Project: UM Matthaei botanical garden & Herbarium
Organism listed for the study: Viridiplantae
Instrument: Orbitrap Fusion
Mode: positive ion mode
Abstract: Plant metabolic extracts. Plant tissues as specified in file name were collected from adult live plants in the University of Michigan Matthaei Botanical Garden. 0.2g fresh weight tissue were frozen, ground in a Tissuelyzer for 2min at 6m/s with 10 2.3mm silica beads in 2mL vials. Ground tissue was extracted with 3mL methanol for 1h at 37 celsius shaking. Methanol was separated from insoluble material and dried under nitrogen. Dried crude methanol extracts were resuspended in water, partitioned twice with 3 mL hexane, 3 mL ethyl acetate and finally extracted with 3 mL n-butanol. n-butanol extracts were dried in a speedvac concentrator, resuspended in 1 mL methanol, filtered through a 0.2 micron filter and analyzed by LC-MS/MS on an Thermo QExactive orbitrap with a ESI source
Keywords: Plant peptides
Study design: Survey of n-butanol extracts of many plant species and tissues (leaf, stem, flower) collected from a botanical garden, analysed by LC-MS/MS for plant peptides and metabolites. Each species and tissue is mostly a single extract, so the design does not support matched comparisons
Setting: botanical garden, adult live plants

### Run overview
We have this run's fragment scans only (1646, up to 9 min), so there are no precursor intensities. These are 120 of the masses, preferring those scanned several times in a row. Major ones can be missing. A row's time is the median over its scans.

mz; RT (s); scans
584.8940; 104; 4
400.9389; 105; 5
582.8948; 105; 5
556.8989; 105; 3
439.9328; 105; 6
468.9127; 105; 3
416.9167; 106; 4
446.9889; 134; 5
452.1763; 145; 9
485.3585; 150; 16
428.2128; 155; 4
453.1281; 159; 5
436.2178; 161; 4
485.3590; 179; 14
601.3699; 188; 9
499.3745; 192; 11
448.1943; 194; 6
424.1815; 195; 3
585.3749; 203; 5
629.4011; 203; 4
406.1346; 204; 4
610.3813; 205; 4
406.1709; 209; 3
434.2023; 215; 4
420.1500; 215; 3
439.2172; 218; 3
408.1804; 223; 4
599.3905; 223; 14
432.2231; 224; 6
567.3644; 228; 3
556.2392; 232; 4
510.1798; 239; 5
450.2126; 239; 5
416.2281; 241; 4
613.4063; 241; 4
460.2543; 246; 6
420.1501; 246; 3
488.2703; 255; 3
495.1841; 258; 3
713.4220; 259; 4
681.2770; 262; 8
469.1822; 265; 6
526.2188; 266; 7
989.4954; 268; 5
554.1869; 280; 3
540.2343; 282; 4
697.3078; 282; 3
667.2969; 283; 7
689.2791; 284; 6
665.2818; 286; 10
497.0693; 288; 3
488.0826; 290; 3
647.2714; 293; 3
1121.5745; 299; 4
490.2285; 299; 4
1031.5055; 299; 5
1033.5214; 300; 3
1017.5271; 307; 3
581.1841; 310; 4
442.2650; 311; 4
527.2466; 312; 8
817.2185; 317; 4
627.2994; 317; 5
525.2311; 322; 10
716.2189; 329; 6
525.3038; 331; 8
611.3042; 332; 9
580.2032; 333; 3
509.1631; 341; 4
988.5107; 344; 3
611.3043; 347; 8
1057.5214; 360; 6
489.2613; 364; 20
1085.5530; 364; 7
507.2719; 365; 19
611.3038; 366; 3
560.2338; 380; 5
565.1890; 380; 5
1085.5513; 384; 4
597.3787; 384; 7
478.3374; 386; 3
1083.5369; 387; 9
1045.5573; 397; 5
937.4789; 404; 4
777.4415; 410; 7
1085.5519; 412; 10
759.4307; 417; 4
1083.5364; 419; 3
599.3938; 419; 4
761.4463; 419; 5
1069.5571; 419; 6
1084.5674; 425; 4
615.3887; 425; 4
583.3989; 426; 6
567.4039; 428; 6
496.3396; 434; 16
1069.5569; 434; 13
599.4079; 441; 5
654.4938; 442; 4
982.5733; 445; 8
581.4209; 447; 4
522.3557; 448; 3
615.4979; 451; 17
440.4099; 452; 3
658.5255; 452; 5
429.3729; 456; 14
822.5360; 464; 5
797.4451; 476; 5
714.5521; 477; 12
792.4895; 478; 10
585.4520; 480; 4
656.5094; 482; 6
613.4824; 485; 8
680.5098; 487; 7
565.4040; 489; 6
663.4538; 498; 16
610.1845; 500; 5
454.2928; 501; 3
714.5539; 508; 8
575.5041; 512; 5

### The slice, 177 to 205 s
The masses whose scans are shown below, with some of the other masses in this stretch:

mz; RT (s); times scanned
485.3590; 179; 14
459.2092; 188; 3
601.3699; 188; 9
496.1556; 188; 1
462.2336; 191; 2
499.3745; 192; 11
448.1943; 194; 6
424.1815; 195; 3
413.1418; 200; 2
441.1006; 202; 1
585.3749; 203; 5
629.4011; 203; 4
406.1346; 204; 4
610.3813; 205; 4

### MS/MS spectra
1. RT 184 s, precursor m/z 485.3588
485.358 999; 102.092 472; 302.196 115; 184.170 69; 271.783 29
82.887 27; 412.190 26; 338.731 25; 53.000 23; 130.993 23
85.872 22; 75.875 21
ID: [M+H]+ of C26H48N2O6; best candidate, uncertain: CC1(C)CC(OC(=O)CCC(=O)OC2CC(C)(C)N(CCO)C(C)(C)C2)CC(C)(C)N1CCO.
Possible structures for C26H48N2O6 [M+H]+ (probability): 0.69 CC1(C)CC(OC(=O)CCC(=O)OC2CC(C)(C)N(CCO)C(C)(C)C2)CC(C)(C)N1CCO; 0.04 CCON1C(C)(C)CC(OC(=O)CCC(=O)OC2CC(C)(C)N(OCC)C(C)(C)C2)CC1(C)C; 0.27 other

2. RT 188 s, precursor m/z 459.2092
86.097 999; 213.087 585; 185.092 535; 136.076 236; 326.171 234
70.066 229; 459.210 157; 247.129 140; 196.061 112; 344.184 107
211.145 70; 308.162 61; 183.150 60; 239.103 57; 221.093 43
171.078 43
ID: C19H31N4O9+; most likely C19H30N4O9 as [M+H]+. No structure assigned.

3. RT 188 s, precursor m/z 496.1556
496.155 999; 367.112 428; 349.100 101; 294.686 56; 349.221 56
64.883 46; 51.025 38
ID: [M+Na]+ of C20H23N7O7; best candidate, uncertain: Folinic acid, Nc1nc(=O)c2c([nH]1)NCC(CNc1ccc(C(=O)NC(CCC(=O)O)C(=O)O)cc1)N2C=O. Class: Pteridines and derivatives.
Possible structures for C20H23N7O7 [M+Na]+ (probability): 0.61 Folinic acid, Nc1nc(=O)c2c([nH]1)NCC(CNc1ccc(C(=O)NC(CCC(=O)O)C(=O)O)cc1)N2C=O; 0.07 10-Formyltetrahydrofolate, Nc1nc2c(c(=O)[nH]1)NC(CN(C=O)c1ccc(C(=O)NC(CCC(=O)O)C(=O)O)cc1)CN2; 0.32 other

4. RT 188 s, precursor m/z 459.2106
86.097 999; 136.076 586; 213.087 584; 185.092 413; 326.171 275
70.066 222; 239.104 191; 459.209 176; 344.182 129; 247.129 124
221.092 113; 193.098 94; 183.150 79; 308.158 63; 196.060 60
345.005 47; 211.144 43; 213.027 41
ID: C19H31N4O9+; most likely C19H30N4O9 as [M+H]+. No structure assigned.

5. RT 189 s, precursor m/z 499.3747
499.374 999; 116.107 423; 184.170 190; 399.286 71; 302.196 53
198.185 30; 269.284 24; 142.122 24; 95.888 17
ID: C27H51N2O6+; most likely C27H50N2O6 as [M+H]+. No structure assigned.

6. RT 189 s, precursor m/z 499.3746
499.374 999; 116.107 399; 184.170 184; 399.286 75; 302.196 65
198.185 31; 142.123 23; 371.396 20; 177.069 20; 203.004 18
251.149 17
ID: C27H51N2O6+; most likely C27H50N2O6 as [M+H]+. No structure assigned.

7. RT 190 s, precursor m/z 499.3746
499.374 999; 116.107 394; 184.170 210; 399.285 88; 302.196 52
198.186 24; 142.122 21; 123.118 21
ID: C27H51N2O6+; most likely C27H50N2O6 as [M+H]+. No structure assigned.

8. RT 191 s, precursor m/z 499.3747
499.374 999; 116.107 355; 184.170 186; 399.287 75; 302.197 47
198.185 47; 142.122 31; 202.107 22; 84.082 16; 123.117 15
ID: C27H51N2O6+; most likely C27H50N2O6 as [M+H]+. No structure assigned.

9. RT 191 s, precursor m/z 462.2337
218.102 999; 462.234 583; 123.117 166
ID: Tentative composition C21H36NO10+. A better scan would help confirm this.

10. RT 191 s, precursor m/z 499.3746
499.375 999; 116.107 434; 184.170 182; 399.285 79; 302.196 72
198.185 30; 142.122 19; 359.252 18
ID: C27H51N2O6+; most likely C27H50N2O6 as [M+H]+. No structure assigned.

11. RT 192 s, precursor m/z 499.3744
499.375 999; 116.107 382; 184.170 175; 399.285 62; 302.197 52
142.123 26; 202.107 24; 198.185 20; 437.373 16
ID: C27H51N2O6+; most likely C27H50N2O6 as [M+H]+. No structure assigned.

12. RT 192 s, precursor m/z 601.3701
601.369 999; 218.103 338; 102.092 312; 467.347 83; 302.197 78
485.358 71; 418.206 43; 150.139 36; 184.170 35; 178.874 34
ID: Fragments with one fitting formula: 102.092 C5H12NO+. Formula candidates: C30H53N2O10+, score 0.46. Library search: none.

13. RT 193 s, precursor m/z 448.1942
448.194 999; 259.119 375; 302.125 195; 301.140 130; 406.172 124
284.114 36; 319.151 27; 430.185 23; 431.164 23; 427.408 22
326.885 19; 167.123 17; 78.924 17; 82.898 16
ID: C19H26N7O6+; most likely C19H25N7O6 as [M+H]+. No structure assigned. Class: Carboxylic acids and derivatives.
Possible structures for C19H25N7O6 [M+H]+ (probability): 0.57 NC1=NC2NCC(CNc3ccc(C(=O)NC(CCC(=O)O)C(=O)O)cc3)NC2C(=O)N1; 0.43 other

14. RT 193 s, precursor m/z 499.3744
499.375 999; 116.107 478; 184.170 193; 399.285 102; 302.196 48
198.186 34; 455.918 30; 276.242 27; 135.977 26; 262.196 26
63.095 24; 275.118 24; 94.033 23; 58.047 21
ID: C27H51N2O6+; most likely C27H50N2O6 as [M+H]+. No structure assigned.

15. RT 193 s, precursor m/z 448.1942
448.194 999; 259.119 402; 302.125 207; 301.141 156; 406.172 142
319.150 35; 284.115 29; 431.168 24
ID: C19H26N7O6+; most likely C19H25N7O6 as [M+H]+. No structure assigned. Class: Carboxylic acids and derivatives.
Possible structures for C19H25N7O6 [M+H]+ (probability): 0.57 NC1=NC2NCC(CNc3ccc(C(=O)NC(CCC(=O)O)C(=O)O)cc3)NC2C(=O)N1; 0.43 other

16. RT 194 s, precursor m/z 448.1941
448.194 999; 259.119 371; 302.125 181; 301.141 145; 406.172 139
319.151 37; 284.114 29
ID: C19H26N7O6+; most likely C19H25N7O6 as [M+H]+. No structure assigned.
Possible structures for C19H25N7O6 [M+H]+ (probability): 0.58 NC1=NC2NCC(CNc3ccc(C(=O)NC(CCC(=O)O)C(=O)O)cc3)NC2C(=O)N1; 0.42 other

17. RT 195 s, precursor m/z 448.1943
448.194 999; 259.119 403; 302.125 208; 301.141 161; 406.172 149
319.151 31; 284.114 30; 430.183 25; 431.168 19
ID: C19H26N7O6+; most likely C19H25N7O6 as [M+H]+. No structure assigned. Class: Carboxylic acids and derivatives.
Possible structures for C19H25N7O6 [M+H]+ (probability): 0.58 NC1=NC2NCC(CNc3ccc(C(=O)NC(CCC(=O)O)C(=O)O)cc3)NC2C(=O)N1; 0.42 other

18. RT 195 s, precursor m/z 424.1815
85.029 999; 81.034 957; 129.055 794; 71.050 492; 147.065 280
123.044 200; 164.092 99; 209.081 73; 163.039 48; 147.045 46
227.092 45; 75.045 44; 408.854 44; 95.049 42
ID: C17H30NO11+; most likely C17H26O11 as [M+NH4]+. No structure assigned. Class: Organooxygen compounds.

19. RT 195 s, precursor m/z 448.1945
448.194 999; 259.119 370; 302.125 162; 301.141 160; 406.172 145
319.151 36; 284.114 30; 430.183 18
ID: C19H26N7O6+; most likely C19H25N7O6 as [M+H]+. No structure assigned. Class: Carboxylic acids and derivatives.
Possible structures for C19H25N7O6 [M+H]+ (probability): 0.57 NC1=NC2NCC(CNc3ccc(C(=O)NC(CCC(=O)O)C(=O)O)cc3)NC2C(=O)N1; 0.43 other

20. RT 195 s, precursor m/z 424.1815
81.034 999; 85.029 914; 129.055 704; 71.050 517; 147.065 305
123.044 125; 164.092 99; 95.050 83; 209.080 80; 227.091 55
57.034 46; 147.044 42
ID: C17H30NO11+; most likely C17H26O11 as [M+NH4]+. No structure assigned. Class: Organooxygen compounds.

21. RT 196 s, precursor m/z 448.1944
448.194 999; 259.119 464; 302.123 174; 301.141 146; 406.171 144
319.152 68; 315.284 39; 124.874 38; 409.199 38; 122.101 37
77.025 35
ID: C19H26N7O6+; most likely C19H25N7O6 as [M+H]+. No structure assigned. Class: Carboxylic acids and derivatives.
Possible structures for C19H25N7O6 [M+H]+ (probability): 0.56 NC1=NC2NCC(CNc3ccc(C(=O)NC(CCC(=O)O)C(=O)O)cc3)NC2C(=O)N1; 0.44 other

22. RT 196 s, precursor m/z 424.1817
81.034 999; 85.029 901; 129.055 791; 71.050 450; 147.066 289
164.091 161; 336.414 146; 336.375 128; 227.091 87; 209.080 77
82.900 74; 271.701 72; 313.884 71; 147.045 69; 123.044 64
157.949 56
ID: C17H30NO11+; most likely C17H26O11 as [M+NH4]+. No structure assigned. Class: Organooxygen compounds.

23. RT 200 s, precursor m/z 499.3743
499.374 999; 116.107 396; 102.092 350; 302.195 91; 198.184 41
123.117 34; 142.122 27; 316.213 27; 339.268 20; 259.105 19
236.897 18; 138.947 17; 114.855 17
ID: C27H51N2O6+; most likely C27H50N2O6 as [M+H]+. No structure assigned.

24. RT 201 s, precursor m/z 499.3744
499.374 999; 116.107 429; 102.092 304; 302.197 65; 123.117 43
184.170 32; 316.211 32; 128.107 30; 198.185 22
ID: C27H51N2O6+; most likely C27H50N2O6 as [M+H]+. No structure assigned.

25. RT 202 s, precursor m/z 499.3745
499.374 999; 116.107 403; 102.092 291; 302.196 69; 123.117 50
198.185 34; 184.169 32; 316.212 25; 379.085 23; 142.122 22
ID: C27H51N2O6+; most likely C27H50N2O6 as [M+H]+. No structure assigned.

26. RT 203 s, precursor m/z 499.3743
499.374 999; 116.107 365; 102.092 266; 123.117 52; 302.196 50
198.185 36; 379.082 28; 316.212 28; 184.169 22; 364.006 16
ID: C27H51N2O6+; most likely C27H50N2O6 as [M+H]+. No structure assigned.

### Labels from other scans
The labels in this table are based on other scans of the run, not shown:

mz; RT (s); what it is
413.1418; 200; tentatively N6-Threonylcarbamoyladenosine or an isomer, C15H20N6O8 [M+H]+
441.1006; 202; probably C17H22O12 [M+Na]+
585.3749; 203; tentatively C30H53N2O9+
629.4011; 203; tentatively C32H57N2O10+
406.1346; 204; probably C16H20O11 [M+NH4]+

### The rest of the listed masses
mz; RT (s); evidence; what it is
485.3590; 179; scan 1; tentatively CC1(C)CC(OC(=O)CCC(=O)OC2CC(C)(C)N(CCO)C(C)(C)C2)CC(C)(C)N1CCO, C26H48N2O6 [M+H]+, usually a lab contaminant
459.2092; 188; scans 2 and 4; probably C19H30N4O9 [M+H]+
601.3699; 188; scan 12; unassigned
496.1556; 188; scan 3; tentatively Folinic acid, C20H23N7O7 [M+Na]+
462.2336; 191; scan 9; tentatively C21H36NO10+
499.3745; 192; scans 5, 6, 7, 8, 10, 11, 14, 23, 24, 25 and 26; probably C27H50N2O6 [M+H]+
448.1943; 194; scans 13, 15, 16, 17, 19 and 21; probably C19H25N7O6 [M+H]+
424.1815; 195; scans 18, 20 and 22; probably C17H26O11 [M+NH4]+
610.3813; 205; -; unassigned